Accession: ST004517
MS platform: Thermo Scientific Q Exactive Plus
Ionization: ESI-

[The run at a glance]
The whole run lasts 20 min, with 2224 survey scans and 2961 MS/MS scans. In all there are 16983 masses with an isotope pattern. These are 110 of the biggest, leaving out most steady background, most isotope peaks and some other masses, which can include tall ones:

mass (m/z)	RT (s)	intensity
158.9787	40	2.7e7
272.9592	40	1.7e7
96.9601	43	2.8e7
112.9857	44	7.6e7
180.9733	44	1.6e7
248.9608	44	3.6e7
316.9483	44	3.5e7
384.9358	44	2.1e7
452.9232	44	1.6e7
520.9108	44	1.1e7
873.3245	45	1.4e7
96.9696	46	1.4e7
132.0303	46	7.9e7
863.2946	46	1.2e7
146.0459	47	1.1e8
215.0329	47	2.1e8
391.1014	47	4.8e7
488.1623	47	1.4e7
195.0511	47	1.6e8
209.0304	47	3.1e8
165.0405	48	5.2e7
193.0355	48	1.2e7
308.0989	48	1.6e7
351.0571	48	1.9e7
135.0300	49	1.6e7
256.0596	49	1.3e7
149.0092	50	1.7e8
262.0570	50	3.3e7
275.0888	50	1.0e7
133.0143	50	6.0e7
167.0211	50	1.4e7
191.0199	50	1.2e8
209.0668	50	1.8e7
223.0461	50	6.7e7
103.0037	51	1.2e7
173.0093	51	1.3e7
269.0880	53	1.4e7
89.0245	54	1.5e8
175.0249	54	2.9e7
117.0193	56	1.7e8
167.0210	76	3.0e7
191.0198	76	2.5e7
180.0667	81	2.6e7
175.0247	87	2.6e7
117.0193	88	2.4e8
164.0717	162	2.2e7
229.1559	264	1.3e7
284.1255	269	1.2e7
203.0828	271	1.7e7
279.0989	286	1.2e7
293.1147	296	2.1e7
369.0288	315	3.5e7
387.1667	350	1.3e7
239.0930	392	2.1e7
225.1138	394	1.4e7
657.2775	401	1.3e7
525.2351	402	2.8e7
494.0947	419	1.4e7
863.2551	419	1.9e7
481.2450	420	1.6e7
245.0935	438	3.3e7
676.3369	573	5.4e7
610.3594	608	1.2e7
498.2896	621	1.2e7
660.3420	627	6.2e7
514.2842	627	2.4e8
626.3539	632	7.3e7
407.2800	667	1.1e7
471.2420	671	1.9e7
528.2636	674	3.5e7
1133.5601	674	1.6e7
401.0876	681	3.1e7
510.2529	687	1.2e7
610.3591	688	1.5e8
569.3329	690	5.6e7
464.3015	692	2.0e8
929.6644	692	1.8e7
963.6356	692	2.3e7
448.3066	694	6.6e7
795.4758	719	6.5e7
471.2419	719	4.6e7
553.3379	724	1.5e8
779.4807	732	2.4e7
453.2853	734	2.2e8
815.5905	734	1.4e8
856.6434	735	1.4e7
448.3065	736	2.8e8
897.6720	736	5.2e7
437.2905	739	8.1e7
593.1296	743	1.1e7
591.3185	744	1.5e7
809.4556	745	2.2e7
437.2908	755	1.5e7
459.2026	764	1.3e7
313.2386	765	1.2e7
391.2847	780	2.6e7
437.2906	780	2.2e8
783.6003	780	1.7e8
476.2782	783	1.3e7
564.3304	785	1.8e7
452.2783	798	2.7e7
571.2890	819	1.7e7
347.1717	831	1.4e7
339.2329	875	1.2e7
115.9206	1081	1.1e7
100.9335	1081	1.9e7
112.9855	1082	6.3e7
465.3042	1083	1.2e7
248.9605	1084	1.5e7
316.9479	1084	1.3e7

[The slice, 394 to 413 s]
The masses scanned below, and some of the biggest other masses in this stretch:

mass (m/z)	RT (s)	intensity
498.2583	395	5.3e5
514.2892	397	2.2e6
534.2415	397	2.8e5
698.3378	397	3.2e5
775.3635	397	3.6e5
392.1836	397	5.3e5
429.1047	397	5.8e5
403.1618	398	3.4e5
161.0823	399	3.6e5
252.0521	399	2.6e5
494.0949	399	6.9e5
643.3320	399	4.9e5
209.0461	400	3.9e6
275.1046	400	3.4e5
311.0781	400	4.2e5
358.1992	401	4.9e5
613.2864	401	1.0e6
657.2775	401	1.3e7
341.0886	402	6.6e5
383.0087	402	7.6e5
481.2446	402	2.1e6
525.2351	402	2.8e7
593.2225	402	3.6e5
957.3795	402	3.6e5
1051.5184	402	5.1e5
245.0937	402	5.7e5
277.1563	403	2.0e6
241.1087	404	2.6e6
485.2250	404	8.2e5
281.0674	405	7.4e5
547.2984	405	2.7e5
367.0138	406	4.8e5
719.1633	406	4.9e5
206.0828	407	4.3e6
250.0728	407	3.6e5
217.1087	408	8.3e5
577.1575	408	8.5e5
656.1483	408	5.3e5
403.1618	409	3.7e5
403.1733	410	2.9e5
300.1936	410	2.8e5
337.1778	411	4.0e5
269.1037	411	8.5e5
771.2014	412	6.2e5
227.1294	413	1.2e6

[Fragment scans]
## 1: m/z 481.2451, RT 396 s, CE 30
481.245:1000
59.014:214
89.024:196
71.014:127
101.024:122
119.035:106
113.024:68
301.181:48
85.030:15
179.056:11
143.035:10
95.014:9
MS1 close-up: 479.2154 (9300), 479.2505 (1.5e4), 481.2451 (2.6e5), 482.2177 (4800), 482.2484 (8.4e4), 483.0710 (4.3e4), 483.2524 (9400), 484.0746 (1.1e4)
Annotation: Composition C25H37O9-; not identified further. Confidence 0.98.
Annotated peaks: m/z 481.245 precursor | m/z 301.181 C19H25O3- | m/z 179.056 C6H11O6- | m/z 143.035 C6H7O4- | m/z 119.035 C4H7O4- | m/z 113.024 C5H5O3- | m/z 101.024 C4H5O3- | m/z 95.014 C5H3O2- | m/z 89.024 C3H5O3- | m/z 85.030 C4H5O2- | m/z 71.014 C3H3O2- | m/z 59.014 C2H3O2-

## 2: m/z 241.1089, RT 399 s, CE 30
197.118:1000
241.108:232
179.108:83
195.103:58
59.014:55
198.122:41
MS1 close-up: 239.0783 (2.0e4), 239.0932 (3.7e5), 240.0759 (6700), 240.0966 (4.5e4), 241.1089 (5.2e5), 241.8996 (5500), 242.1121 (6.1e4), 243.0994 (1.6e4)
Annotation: Composition C12H17O5-; not identified further. Confidence 1.00.
Annotated peaks: m/z 241.108 precursor | m/z 197.118 C11H17O3- | m/z 195.103 C11H15O3- | m/z 179.108 C11H15O2- | m/z 59.014 C2H3O2-

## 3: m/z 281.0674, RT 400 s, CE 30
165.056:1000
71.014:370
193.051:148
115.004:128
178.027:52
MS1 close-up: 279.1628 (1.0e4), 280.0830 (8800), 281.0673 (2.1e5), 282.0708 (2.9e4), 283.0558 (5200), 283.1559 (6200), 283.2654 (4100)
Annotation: C13H13O7-; most likely C13H14O7 as [M-H]-. No structure assigned. Confidence 0.99.
Annotated peaks: m/z 193.051 C10H9O4- | m/z 165.056 C9H9O3- | m/z 115.004 C4H3O4- | m/z 71.014 C3H3O2-

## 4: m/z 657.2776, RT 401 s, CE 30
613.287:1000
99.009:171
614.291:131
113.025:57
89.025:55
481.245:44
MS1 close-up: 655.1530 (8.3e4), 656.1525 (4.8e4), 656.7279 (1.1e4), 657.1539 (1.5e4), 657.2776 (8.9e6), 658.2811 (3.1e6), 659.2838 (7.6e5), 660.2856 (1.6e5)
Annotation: C31H45O15-; most likely C31H46O15 as [M-H]-. No structure assigned. Confidence 0.97. Class: Prenol lipids.
Annotated peaks: m/z 613.287 C30H45O13- | m/z 481.245 C25H37O9- | m/z 113.025 C5H5O3- | m/z 99.009 C4H3O3- | m/z 89.025 C3H5O3-

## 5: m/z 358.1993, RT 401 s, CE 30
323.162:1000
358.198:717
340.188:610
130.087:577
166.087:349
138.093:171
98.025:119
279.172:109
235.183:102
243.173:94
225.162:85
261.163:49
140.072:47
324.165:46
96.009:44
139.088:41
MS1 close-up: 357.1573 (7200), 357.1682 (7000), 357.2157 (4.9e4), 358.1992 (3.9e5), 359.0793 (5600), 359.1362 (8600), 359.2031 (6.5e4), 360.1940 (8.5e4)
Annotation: [M-H]- of C16H29N3O6; a weak lead is Asp-Ile-Leu, CCC(C)C(NC(=O)C(N)CC(=O)O)C(=O)NC(CC(C)C)C(=O)O or something close to it. Confidence 0.51. Class: Polypeptides.
Possible structures for C16H29N3O6 [M-H]- (probability): Asp-Ile-Leu, CCC(C)C(NC(=O)C(N)CC(=O)O)C(=O)NC(CC(C)C)C(=O)O 0.09 | Asp-Ile-Ile, CCC(C)C(NC(=O)C(NC(=O)C(N)CC(=O)O)C(C)CC)C(=O)O 0.06 | Asp-Leu-Ile, CCC(C)C(NC(=O)C(CC(C)C)NC(=O)C(N)CC(=O)O)C(=O)O 0.06 | not listed 0.79
Annotated peaks: m/z 358.198 precursor | m/z 340.188 C16H26N3O5- | m/z 323.162 C16H23N2O5- | m/z 279.172 C15H23N2O3- | m/z 166.087 C9H12NO2- | m/z 140.072 C7H10NO2- | m/z 139.088 C7H11N2O- | m/z 138.093 C8H12NO- | m/z 130.087 C6H12NO2- | m/z 98.025 C4H4NO2- | m/z 96.009 C4H2NO2-

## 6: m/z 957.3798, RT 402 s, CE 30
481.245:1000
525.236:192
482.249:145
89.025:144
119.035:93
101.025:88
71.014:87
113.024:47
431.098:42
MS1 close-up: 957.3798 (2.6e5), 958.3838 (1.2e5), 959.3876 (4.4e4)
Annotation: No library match. No confident formula. Low-mass fragments fit 119.035 C4H7O4-, 101.025 C4H5O3-, 89.025 C3H5O3-, 71.014 C3H3O2-.

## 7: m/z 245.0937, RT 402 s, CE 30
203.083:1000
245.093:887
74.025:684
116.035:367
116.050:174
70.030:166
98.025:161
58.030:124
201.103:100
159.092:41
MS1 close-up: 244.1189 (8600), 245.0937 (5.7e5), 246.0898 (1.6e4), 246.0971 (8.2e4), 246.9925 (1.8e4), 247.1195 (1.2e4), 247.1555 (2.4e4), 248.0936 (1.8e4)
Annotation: [M-H]- of N-Acetyltryptophan (C13H14N2O3); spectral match. CC(O)=NC(Cc1c[nH]c2ccccc12)C(=O)O. Belongs to Organic acids and derivatives > Carboxylic acids and derivatives.
Annotated peaks: m/z 245.093 precursor | m/z 203.083 C11H11N2O2- | m/z 201.103 C12H13N2O- | m/z 159.092 C10H11N2- | m/z 116.050 C8H6N- (*c1c[nH]c2ccccc12) | m/z 116.035 C4H6NO3- (*C(N=C(C)O)C(=O)O) | m/z 98.025 C4H4NO2- | m/z 74.025 C2H4NO2- glycinate | m/z 70.030 C3H4NO- | m/z 58.030 C2H4NO-

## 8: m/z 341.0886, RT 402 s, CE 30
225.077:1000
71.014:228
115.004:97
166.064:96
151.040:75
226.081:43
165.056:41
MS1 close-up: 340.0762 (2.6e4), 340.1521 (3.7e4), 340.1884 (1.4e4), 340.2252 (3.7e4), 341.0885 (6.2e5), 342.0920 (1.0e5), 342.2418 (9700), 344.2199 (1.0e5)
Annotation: C15H17O9-; most likely C15H18O9 as [M-H]-. No structure assigned. Confidence 1.00.
Possible structures for C15H18O9 [M-H]- (probability): COc1cc(CCC(=O)OC(CC(=O)O)C(=O)O)cc(OC)c1O (in silico) 0.21 | not listed 0.79
Annotated peaks: m/z 225.077 C11H13O5- | m/z 165.056 C9H9O3- | m/z 151.040 C8H7O3- | m/z 115.004 C4H3O4- | m/z 71.014 C3H3O2-

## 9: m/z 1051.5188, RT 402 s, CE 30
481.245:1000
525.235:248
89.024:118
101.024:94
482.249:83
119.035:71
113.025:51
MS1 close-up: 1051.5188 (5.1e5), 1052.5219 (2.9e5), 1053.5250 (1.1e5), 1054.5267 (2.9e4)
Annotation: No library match. No confident formula. Low-mass fragments fit 119.035 C4H7O4-, 113.025 C5H5O3-, 101.024 C4H5O3-, 89.024 C3H5O3-.

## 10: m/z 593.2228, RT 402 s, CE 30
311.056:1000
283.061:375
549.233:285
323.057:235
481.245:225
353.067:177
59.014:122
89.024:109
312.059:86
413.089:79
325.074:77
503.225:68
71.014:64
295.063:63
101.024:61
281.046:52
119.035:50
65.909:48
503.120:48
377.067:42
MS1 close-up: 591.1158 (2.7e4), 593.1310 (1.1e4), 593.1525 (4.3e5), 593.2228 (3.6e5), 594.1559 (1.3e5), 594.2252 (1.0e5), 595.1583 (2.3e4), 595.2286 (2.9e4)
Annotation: Ion formula probably C29H37O13-. This spectrum alone may not be enough to confirm it. Confidence 0.56. The spectrum may be mixed.
Annotated peaks: m/z 549.233 C28H37O11- | m/z 323.057 C18H11O6- | m/z 311.056 C17H11O6- | m/z 283.061 C16H11O5- | m/z 281.046 C16H9O5- | m/z 119.035 C4H7O4- | m/z 101.024 C4H5O3- | m/z 89.024 C3H5O3- | m/z 71.014 C3H3O2- | m/z 59.014 C2H3O2-

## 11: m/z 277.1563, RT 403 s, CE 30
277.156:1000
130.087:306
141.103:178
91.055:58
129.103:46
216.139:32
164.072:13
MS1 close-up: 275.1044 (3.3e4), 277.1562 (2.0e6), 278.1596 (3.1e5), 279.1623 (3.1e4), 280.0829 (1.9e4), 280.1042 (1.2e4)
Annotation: [M-H]- of C15H22N2O3; a weak lead is H-Phe-Leu-OH, CC(C)CC(NC(=O)C(N)Cc1ccccc1)C(=O)O or something close to it. Confidence 0.67. Class: Carboxylic acids and derivatives.
Possible structures for C15H22N2O3 [M-H]- (probability): H-Phe-Leu-OH, CC(C)CC(NC(=O)C(N)Cc1ccccc1)C(=O)O 0.14 | Phenylalanylisoleucine, CCC(C)C(NC(=O)C(N)Cc1ccccc1)C(=O)O 0.12 | not listed 0.74
Annotated peaks: m/z 277.156 precursor | m/z 216.139 C14H18NO- | m/z 164.072 C9H10NO2- | m/z 141.103 C7H13N2O- | m/z 130.087 C6H12NO2- | m/z 129.103 C6H13N2O- | m/z 91.055 C7H7-

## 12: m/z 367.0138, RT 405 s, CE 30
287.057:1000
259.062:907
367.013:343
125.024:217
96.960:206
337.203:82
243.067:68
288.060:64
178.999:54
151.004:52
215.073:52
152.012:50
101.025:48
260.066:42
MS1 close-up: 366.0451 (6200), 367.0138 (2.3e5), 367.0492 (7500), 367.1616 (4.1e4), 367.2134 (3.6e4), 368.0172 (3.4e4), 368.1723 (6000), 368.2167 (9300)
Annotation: C15H11O9S-; most likely C15H12O9S as [M-H]-. No structure assigned. Confidence 0.99.
Annotated peaks: m/z 367.013 precursor | m/z 287.057 C15H11O6- | m/z 259.062 C14H11O5- | m/z 243.067 C14H11O4- | m/z 125.024 C6H5O3- | m/z 101.025 C4H5O3- | m/z 96.960 HO4S-

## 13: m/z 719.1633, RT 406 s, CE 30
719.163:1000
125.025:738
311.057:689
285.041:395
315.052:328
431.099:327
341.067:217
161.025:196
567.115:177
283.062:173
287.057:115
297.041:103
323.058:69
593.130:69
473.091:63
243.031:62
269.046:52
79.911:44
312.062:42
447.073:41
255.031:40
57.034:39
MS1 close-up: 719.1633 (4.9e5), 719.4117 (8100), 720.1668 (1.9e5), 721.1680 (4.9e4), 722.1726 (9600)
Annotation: C36H31O16-; most likely C36H32O16 as [M-H]-. No structure assigned. Confidence 0.87.
Annotated peaks: m/z 719.163 precursor | m/z 593.130 C30H25O13- | m/z 567.115 C28H23O13- | m/z 447.073 C24H15O9- | m/z 431.099 C21H19O10- | m/z 341.067 C18H13O7- | m/z 315.052 C16H11O7- | m/z 311.057 C17H11O6- | m/z 297.041 C16H9O6- | m/z 285.041 C15H9O6- | m/z 283.062 C16H11O5- | m/z 269.046 C15H9O5- | m/z 243.031 C13H7O5- | m/z 161.025 C9H5O3- | m/z 125.025 C6H5O3- | m/z 57.034 C3H5O-

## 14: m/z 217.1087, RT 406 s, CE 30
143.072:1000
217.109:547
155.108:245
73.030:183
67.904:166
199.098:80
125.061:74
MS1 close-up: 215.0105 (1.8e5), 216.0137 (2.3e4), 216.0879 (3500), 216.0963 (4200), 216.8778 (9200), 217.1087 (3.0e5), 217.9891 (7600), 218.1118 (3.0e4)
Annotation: Composition C10H17O5-; not identified further. Confidence 1.00.
Annotated peaks: m/z 217.109 precursor | m/z 199.098 C10H15O4- | m/z 155.108 C9H15O2- | m/z 143.072 C7H11O3- | m/z 125.061 C7H9O2- | m/z 73.030 C3H5O2-

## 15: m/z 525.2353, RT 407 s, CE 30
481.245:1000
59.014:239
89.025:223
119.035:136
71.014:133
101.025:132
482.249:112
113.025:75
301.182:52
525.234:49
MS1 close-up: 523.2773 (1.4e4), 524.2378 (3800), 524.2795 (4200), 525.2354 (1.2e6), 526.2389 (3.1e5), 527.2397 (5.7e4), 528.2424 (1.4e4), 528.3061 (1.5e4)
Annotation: C26H37O11-; most likely C26H38O11 as [M-H]-. No structure assigned. Confidence 0.99.
Possible structures for C26H38O11 [M-H]- (probability): C=C1C2CCC3C4(C)CC(OC5OC(CO)C(O)C(O)C5O)CC(C(=O)O)(C(=O)O)C4CCC3(C2)C1O 0.17 | not listed 0.83
Annotated peaks: m/z 525.234 precursor | m/z 481.245 C25H37O9- | m/z 301.182 C19H25O3- | m/z 119.035 C4H7O4- | m/z 113.025 C5H5O3- | m/z 101.025 C4H5O3- | m/z 89.025 C3H5O3- | m/z 71.014 C3H3O2- | m/z 59.014 C2H3O2-

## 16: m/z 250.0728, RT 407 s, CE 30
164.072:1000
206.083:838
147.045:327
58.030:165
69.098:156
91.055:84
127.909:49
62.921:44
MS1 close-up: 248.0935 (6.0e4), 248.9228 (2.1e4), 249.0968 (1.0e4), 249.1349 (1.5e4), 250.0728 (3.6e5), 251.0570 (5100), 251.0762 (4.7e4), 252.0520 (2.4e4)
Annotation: Tentatively n-carboxyacetyl-d-phenylalanine, O=C(O)CC(=O)NC(Cc1ccccc1)C(=O)O (C12H13NO5, [M-H]-). Confidence 0.70. Class: Carboxylic acids and derivatives.
Possible structures for C12H13NO5 [M-H]- (probability): n-carboxyacetyl-d-phenylalanine, O=C(O)CC(=O)NC(Cc1ccccc1)C(=O)O 0.70 | not listed 0.30
Annotated peaks: m/z 206.083 C11H12NO3- | m/z 164.072 C9H10NO2- | m/z 147.045 C9H7O2- | m/z 91.055 C7H7- | m/z 58.030 C2H4NO-

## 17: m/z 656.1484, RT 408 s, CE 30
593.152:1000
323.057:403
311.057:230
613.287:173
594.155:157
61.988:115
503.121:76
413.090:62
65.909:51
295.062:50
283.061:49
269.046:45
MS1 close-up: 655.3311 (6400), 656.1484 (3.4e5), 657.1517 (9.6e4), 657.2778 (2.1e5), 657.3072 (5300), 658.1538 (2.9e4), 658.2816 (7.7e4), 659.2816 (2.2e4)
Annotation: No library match. Tentative formulas, best first: C38H27NO8P-, score 0.42.

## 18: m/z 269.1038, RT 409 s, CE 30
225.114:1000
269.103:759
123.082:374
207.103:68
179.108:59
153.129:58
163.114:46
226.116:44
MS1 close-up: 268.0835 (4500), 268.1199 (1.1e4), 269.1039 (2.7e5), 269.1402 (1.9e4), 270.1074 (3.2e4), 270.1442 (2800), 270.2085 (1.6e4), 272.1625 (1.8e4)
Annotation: C13H17O6-; most likely C13H18O6 as [M-H]-. No structure assigned. Confidence 0.98.
Annotated peaks: m/z 269.103 precursor | m/z 225.114 C12H17O4- | m/z 207.103 C12H15O3- | m/z 179.108 C11H15O2- | m/z 163.114 C11H15O- | m/z 153.129 C10H17O- | m/z 123.082 C8H11O-

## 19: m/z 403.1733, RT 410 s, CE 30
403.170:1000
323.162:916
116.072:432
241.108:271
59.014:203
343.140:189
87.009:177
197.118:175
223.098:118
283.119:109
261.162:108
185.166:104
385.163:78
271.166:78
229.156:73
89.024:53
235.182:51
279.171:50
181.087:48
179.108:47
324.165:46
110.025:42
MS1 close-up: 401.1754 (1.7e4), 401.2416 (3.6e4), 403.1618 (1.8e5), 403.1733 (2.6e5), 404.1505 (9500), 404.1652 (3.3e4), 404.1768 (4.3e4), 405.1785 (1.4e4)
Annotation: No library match. Tentative formulas, best first: C17H27N2O9-, score 0.70; C18H31N2O4S2-, score 0.16. Top candidate: [M-H]- of C17H28N2O9. If C17H27N2O9-: assigned ions: 343.140 C16H23O8-, 323.162 C16H23N2O5-, 283.119 C14H19O6-, 279.171 C15H23N2O3-, 271.166 C13H23N2O4-, 261.162 C15H21N2O2-, 241.108 C12H17O5-, 235.182 C14H23N2O-, 229.156 C11H21N2O3-, 223.098 C12H15O4-, 197.118 C11H17O3-, 185.166 C10H21N2O-, 181.087 C10H13O3-, 179.108 C11H15O2-, 116.072 C5H10NO2-, 110.025 C5H4NO2-, 89.024 C3H5O3-, 87.009 C3H3O3-, 59.014 C2H3O2-.

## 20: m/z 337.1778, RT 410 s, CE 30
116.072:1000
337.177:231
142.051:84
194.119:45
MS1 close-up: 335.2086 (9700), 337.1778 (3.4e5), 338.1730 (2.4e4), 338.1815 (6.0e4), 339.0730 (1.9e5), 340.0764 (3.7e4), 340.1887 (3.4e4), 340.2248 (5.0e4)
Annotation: Ion formula probably C17H25N2O5-. Confidence 0.65.
Annotated peaks: m/z 337.177 precursor | m/z 194.119 C11H16NO2- | m/z 142.051 C6H8NO3- | m/z 116.072 C5H10NO2-

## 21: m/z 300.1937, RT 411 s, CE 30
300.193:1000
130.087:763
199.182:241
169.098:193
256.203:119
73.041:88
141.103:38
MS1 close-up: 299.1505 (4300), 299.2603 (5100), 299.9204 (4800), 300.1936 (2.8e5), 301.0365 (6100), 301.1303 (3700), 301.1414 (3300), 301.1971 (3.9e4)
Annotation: Composition C14H26N3O4-; not identified further. Confidence 1.00.
Annotated peaks: m/z 300.193 precursor | m/z 256.203 C13H26N3O2- | m/z 199.182 C11H23N2O- | m/z 169.098 C8H13N2O2- | m/z 141.103 C7H13N2O- | m/z 130.087 C6H12NO2- | m/z 73.041 C2H5N2O-

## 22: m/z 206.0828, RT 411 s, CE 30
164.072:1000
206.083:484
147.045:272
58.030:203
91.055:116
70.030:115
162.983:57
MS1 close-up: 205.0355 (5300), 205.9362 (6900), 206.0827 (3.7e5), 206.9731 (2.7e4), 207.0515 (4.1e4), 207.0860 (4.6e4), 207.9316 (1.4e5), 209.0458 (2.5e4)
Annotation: Putatively N-acetylphenylalanine (C11H13NO3, [M-H]-): CC(=O)NC(Cc1ccccc1)C(=O)O. Belongs to Organic acids and derivatives / Carboxylic acids and derivatives.
Annotated peaks: m/z 206.083 precursor | m/z 164.072 C9H10NO2- | m/z 147.045 C9H7O2- (*C(Cc1ccccc1)C(=O)O) | m/z 91.055 C7H7- (*Cc1ccccc1) | m/z 70.030 C3H4NO- | m/z 58.030 C2H4NO-

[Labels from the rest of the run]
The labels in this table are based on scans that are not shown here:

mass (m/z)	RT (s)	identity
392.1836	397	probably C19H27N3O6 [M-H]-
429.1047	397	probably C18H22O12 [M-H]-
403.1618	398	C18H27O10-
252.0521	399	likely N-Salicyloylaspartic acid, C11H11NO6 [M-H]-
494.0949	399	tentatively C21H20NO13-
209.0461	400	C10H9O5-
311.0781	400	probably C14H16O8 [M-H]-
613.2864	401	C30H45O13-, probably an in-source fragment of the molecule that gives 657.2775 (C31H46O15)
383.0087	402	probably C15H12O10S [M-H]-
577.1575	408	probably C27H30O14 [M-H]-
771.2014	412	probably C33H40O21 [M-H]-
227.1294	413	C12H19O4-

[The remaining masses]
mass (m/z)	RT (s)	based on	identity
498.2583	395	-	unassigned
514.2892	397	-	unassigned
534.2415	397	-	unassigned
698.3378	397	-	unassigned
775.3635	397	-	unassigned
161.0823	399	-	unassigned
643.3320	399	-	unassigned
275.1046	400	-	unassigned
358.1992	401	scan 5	tentatively Asp-Ile-Leu or an isomer, C16H29N3O6 [M-H]-
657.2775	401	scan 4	probably C31H46O15 [M-H]-
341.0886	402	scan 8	probably C15H18O9 [M-H]-
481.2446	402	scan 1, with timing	C25H37O9-, probably an in-source fragment of the molecule that gives 525.2351 (C26H38O11)
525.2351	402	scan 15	probably C26H38O11 [M-H]-
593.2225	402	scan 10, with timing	tentatively C29H37O13- (the spectrum may be mixed), though it may just be [M-H+HCOONa]- of the molecule that gives 525.2351 (C26H38O11)
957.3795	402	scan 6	unassigned
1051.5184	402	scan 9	unassigned
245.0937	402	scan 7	putatively N-Acetyltryptophan, C13H14N2O3 [M-H]-
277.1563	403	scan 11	tentatively H-Phe-Leu-OH or an isomer, C15H22N2O3 [M-H]-
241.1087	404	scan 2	C12H17O5-
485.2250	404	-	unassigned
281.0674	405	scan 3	probably C13H14O7 [M-H]-
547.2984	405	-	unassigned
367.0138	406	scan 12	probably C15H12O9S [M-H]-
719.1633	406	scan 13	probably C36H32O16 [M-H]-
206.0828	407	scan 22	putatively N-acetylphenylalanine, C11H13NO3 [M-H]-
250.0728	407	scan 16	tentatively n-carboxyacetyl-d-phenylalanine, C12H13NO5 [M-H]-
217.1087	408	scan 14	C10H17O5-
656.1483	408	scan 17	unassigned
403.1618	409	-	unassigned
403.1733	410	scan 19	unassigned
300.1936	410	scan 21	C14H26N3O4-
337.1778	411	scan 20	tentatively C17H25N2O5-
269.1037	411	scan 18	probably C13H18O6 [M-H]-

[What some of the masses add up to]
- At 401 s, 2 masses probably come from one molecule, C31H46O15: 657.2775 [M-H]- and 613.2864 fragment.
- At 402 s, 2 masses probably come from one molecule, C26H38O11: 525.2351 [M-H]- and 481.2446 fragment.